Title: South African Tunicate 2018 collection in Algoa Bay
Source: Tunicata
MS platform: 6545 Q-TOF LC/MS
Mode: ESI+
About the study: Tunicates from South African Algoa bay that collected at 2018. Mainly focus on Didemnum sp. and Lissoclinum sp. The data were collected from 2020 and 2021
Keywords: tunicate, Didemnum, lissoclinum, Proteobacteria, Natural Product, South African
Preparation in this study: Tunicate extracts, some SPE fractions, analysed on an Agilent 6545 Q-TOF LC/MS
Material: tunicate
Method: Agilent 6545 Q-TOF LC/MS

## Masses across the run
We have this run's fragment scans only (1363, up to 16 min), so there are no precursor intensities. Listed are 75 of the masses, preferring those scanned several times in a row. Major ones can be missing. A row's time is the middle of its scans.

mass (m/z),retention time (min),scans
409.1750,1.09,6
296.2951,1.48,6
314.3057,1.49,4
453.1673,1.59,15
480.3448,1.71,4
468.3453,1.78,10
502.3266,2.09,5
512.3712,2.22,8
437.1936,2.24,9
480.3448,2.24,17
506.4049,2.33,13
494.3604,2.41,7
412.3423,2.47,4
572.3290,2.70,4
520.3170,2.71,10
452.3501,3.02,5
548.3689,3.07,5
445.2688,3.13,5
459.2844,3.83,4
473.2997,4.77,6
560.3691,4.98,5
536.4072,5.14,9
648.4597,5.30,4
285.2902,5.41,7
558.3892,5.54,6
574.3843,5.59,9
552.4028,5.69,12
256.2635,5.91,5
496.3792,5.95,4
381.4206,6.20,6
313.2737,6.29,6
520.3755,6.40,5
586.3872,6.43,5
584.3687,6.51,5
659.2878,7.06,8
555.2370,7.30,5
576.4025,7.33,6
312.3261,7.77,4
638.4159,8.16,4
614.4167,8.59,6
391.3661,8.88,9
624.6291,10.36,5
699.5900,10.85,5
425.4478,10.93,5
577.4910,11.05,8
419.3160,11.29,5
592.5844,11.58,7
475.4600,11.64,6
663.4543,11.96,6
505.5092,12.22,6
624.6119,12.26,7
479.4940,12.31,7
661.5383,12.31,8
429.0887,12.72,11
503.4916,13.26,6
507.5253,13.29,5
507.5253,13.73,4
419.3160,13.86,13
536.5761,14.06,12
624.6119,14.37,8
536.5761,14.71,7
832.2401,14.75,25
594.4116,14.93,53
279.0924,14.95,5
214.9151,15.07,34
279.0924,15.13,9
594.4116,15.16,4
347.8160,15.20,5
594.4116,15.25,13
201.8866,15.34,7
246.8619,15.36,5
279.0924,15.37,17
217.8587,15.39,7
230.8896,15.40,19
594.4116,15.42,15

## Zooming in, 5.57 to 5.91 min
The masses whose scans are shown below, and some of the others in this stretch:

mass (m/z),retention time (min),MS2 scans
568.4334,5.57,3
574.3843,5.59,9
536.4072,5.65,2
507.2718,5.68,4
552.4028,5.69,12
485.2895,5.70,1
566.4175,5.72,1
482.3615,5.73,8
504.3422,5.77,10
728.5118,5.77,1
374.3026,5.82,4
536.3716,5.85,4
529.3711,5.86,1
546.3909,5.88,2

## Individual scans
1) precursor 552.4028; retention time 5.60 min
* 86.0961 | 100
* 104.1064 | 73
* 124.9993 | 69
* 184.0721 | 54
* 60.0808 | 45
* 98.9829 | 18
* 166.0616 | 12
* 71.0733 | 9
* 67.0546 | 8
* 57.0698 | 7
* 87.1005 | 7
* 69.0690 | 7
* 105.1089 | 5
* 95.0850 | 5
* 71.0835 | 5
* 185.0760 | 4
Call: Lipid: LPC 20:0 (C28H58NO7P, [M+H]+).
Peaks:
- 57.0698: C4H9+
- 60.0808: C3H10N+
- 67.0546: C5H7+
- 69.0690: C5H9+
- 86.0961: C5H12N+
- 95.0850: C7H11+
- 98.9829: H4O4P+
- 104.1064: C5H14NO+
- 124.9993: C2H6O4P+
- 166.0616: C5H13NO3P+
- 184.0721: C5H15NO4P+

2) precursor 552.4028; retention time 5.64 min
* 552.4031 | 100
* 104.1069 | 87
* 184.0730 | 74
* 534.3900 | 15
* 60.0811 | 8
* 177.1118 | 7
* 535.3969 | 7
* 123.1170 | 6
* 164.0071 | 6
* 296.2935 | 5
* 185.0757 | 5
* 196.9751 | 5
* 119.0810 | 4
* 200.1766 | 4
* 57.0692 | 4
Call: [M+H]+ of LPC 20:0, C28H58NO7P (rule-based lipid annotation).
Peaks:
- 57.0692: C4H9+
- 60.0811: C3H10N+
- 104.1069: C5H14NO+
- 123.1170: C9H15+
- 184.0730: C5H15NO4P+
- 296.2935: C19H38NO+
- 534.3900: C28H57NO6P+ (H2O lost)
- 552.4031: precursor

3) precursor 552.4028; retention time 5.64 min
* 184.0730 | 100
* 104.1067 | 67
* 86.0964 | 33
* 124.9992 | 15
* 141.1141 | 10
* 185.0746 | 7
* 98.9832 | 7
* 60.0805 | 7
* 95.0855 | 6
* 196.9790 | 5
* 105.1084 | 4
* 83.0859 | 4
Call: lysophosphatidylcholine; LPC 20:0; C28H58NO7P; [M+H]+.
Peaks:
- 60.0805: C3H10N+
- 83.0859: C6H11+
- 86.0964: C5H12N+
- 95.0855: C7H11+
- 98.9832: H4O4P+
- 104.1067: C5H14NO+
- 124.9992: C2H6O4P+
- 184.0730: C5H15NO4P+

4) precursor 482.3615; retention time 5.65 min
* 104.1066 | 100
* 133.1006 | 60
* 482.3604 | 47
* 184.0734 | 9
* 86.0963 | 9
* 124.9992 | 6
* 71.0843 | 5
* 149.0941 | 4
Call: Tentative: LPC O-16:0 (C24H52NO6P, [M+H]+). The spectrum gives chain length, not branching or attachment site. Belongs to ether lysophosphatidylcholine.
Peaks:
- 86.0963: C5H12N+
- 104.1066: C5H14NO+
- 124.9992: C2H6O4P+
- 184.0734: C5H15NO4P+
- 482.3604: precursor

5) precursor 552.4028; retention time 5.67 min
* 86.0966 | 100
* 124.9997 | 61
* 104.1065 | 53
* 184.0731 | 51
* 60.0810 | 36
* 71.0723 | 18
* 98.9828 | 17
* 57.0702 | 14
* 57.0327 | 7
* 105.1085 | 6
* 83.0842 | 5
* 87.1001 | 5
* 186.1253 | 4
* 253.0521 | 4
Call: [M+H]+ of LPC 20:0, C28H58NO7P (rule-based lipid annotation).
Peaks:
- 57.0327: C3H5O+
- 57.0702: C4H9+
- 60.0810: C3H10N+
- 86.0966: C5H12N+
- 104.1065: C5H14NO+
- 124.9997: C2H6O4P+
- 184.0731: C5H15NO4P+

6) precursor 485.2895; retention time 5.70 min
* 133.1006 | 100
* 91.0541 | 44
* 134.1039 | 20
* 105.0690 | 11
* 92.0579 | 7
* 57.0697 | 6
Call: Likely CCCc1ccc(C2OC(C(O)CO)C3OC(c4ccc(CCC)cc4)OC(CCC)C3O2)cc1 (C29H40O6, [M+H]+). (p = 0.84). Class: Benzene and substituted derivatives.
Candidates for C29H40O6 [M+H]+, with the chance of each:
- CCCc1ccc(C2OC(C(O)CO)C3OC(c4ccc(CCC)cc4)OC(CCC)C3O2)cc1 0.84
- none of these 0.16
Peaks:
- 57.0697: C4H9+
- 91.0541: C7H7+ benzyl/tropylium
- 105.0690: C8H9+
- 133.1006: C10H13+

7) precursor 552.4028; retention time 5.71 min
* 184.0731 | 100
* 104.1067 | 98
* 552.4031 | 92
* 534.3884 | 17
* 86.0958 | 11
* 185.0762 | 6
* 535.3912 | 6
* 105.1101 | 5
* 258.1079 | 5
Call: lysophosphatidylcholine; LPC 20:0; C28H58NO7P; [M+H]+.
Peaks:
- 86.0958: C5H12N+
- 104.1067: C5H14NO+
- 184.0731: C5H15NO4P+
- 258.1079: C8H21NO6P+
- 534.3884: C28H57NO6P+ (H2O lost)
- 552.4031: precursor

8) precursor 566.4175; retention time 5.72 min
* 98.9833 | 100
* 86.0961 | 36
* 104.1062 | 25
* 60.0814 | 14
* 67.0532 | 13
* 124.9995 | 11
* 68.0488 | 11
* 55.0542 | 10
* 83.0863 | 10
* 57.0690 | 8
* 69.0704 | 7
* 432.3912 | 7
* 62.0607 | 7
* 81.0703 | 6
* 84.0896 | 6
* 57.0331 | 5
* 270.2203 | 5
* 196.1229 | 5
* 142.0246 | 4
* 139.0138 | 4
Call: Likely the lipid LPC 21:0 (C29H60NO7P, [M+H]+). (p = 0.74).
Peaks:
- 55.0542: C4H7+
- 57.0331: C3H5O+
- 57.0690: C4H9+
- 60.0814: C3H10N+
- 62.0607: C2H8NO+
- 67.0532: C5H7+
- 68.0488: C4H6N+
- 69.0704: C5H9+
- 81.0703: C6H9+
- 86.0961: C5H12N+
- 98.9833: H4O4P+
- 104.1062: C5H14NO+
- 124.9995: C2H6O4P+
- 270.2203: C19H28N+

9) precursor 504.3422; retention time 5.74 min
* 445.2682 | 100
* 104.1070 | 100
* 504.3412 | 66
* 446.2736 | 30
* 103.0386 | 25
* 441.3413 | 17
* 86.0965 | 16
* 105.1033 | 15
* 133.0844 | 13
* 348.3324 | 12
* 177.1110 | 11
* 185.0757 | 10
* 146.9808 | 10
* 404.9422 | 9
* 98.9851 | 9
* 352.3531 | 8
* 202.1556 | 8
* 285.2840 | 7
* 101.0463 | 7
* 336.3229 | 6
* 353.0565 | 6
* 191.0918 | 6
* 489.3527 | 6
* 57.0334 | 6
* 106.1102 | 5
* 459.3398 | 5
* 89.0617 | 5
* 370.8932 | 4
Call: A weak lead: LPC O-16:0, C24H52NO6P, [M+Na]+. (p = 0.58).
Peaks:
- 57.0334: C3H5O+
- 86.0965: C5H12N+
- 103.0386: C4H7O3+
- 104.1070: C5H14NO+
- 146.9808: C2H5NaO4P+
- 336.3229: C20H43NNaO+ (C4H9O5P lost)
- 445.2682: C21H43NaO6P+ (C3H9N lost)
- 504.3412: precursor

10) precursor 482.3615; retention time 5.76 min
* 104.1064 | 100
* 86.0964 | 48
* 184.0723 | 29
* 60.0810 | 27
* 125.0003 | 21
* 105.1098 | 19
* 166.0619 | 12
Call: C24H52NO6P, [M+H]+: LPC O-16:0 or an isomer (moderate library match). Belongs to ether lysophosphatidylcholine.
Peaks:
- 60.0810: C3H10N+
- 86.0964: C5H12N+
- 104.1064: C5H14NO+
- 125.0003: C2H6O4P+
- 184.0723: C5H15NO4P+

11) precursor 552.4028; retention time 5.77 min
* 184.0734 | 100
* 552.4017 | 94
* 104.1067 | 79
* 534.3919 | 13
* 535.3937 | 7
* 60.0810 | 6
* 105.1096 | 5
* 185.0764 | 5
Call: Lipid: LPC 20:0 (C28H58NO7P, [M+H]+).
Peaks:
- 60.0810: C3H10N+
- 104.1067: C5H14NO+
- 184.0734: C5H15NO4P+
- 534.3919: C28H57NO6P+ (H2O lost)
- 552.4017: precursor

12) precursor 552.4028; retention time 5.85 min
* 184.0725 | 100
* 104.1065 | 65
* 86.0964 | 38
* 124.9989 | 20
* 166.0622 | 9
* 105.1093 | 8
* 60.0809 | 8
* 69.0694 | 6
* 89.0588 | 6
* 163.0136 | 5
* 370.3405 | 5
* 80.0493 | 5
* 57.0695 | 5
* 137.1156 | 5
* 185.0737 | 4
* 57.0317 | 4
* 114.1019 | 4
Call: Lipid: LPC 20:0 (C28H58NO7P, [M+H]+).
Peaks:
- 57.0695: C4H9+
- 60.0809: C3H10N+
- 69.0694: C5H9+
- 80.0493: C5H6N+
- 86.0964: C5H12N+
- 104.1065: C5H14NO+
- 124.9989: C2H6O4P+
- 166.0622: C5H13NO3P+
- 184.0725: C5H15NO4P+

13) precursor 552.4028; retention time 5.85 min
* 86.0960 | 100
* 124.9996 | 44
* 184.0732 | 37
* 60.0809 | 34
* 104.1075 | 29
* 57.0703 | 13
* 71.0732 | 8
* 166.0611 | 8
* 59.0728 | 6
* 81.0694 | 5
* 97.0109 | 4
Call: Level 3: LPC 20:0 | C28H58NO7P | [M+H]+.
Peaks:
- 57.0703: C4H9+
- 60.0809: C3H10N+
- 81.0694: C6H9+
- 86.0960: C5H12N+
- 104.1075: C5H14NO+
- 124.9996: C2H6O4P+
- 184.0732: C5H15NO4P+

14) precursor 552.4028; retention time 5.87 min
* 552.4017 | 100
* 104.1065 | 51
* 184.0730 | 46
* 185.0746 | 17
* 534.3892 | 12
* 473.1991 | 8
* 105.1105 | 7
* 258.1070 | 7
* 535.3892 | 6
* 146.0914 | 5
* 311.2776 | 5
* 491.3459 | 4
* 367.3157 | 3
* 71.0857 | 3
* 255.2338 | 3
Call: Lipid: LPC 20:0 (C28H58NO7P, [M+H]+). Branching and the place of the chain on the backbone are not determined.
Peaks:
- 71.0857: C5H11+
- 104.1065: C5H14NO+
- 184.0730: C5H15NO4P+
- 491.3459: C26H52O6P+ (C2H7NO lost)
- 534.3892: C28H57NO6P+ (H2O lost)
- 552.4017: precursor

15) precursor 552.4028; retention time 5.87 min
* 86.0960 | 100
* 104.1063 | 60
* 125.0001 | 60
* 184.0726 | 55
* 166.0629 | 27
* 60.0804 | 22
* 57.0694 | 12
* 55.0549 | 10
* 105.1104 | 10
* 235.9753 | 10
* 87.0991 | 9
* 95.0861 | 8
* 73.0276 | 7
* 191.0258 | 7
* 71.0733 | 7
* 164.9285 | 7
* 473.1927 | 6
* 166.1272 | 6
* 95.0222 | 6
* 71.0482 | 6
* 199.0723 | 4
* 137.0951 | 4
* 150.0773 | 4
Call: Lipid: LPC 20:0 (C28H58NO7P, [M+H]+). Branching and the place of the chain on the backbone are not determined.
Peaks:
- 55.0549: C4H7+
- 57.0694: C4H9+
- 60.0804: C3H10N+
- 71.0482: C4H7O+
- 73.0276: C3H5O2+
- 86.0960: C5H12N+
- 95.0861: C7H11+
- 104.1063: C5H14NO+
- 125.0001: C2H6O4P+
- 137.0951: C9H13O+
- 166.0629: C5H13NO3P+
- 184.0726: C5H15NO4P+
- 199.0723: C6H16O5P+

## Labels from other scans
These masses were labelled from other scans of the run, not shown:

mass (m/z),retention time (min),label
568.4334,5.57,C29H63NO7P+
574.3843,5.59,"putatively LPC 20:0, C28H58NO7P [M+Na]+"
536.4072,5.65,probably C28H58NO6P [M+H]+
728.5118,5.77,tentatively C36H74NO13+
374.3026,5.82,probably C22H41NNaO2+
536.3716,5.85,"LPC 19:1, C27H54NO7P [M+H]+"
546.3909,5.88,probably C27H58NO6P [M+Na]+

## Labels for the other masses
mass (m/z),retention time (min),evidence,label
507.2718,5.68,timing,probably [M+Na]+ of the molecule that gives 485.2895 (C29H40O6)
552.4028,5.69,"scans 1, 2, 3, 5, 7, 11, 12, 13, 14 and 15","LPC 20:0, C28H58NO7P [M+H]+"
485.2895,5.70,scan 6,"likely CCCc1ccc(C2OC(C(O)CO)C3OC(c4ccc(CCC)cc4)OC(CCC)C3O2)cc1, C29H40O6 [M+H]+"
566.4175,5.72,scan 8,"likely LPC 21:0, C29H60NO7P [M+H]+"
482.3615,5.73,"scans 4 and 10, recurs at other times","tentatively LPC O-16:0 or an isomer, C24H52NO6P [M+H]+ (perhaps background, or a peak's tail)"
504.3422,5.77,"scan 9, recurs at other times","tentatively LPC O-16:0, C24H52NO6P [M+Na]+ (perhaps background, or a peak's tail)"
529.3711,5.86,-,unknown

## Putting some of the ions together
- At 5.70 min, 2 masses probably come from one molecule, likely CCCc1ccc(C2OC(C(O)CO)C3OC(c4ccc(CCC)cc4)OC(CCC)C3O2)cc1 (C29H40O6): 485.2895 [M+H]+ and 507.2718 [M+Na]+.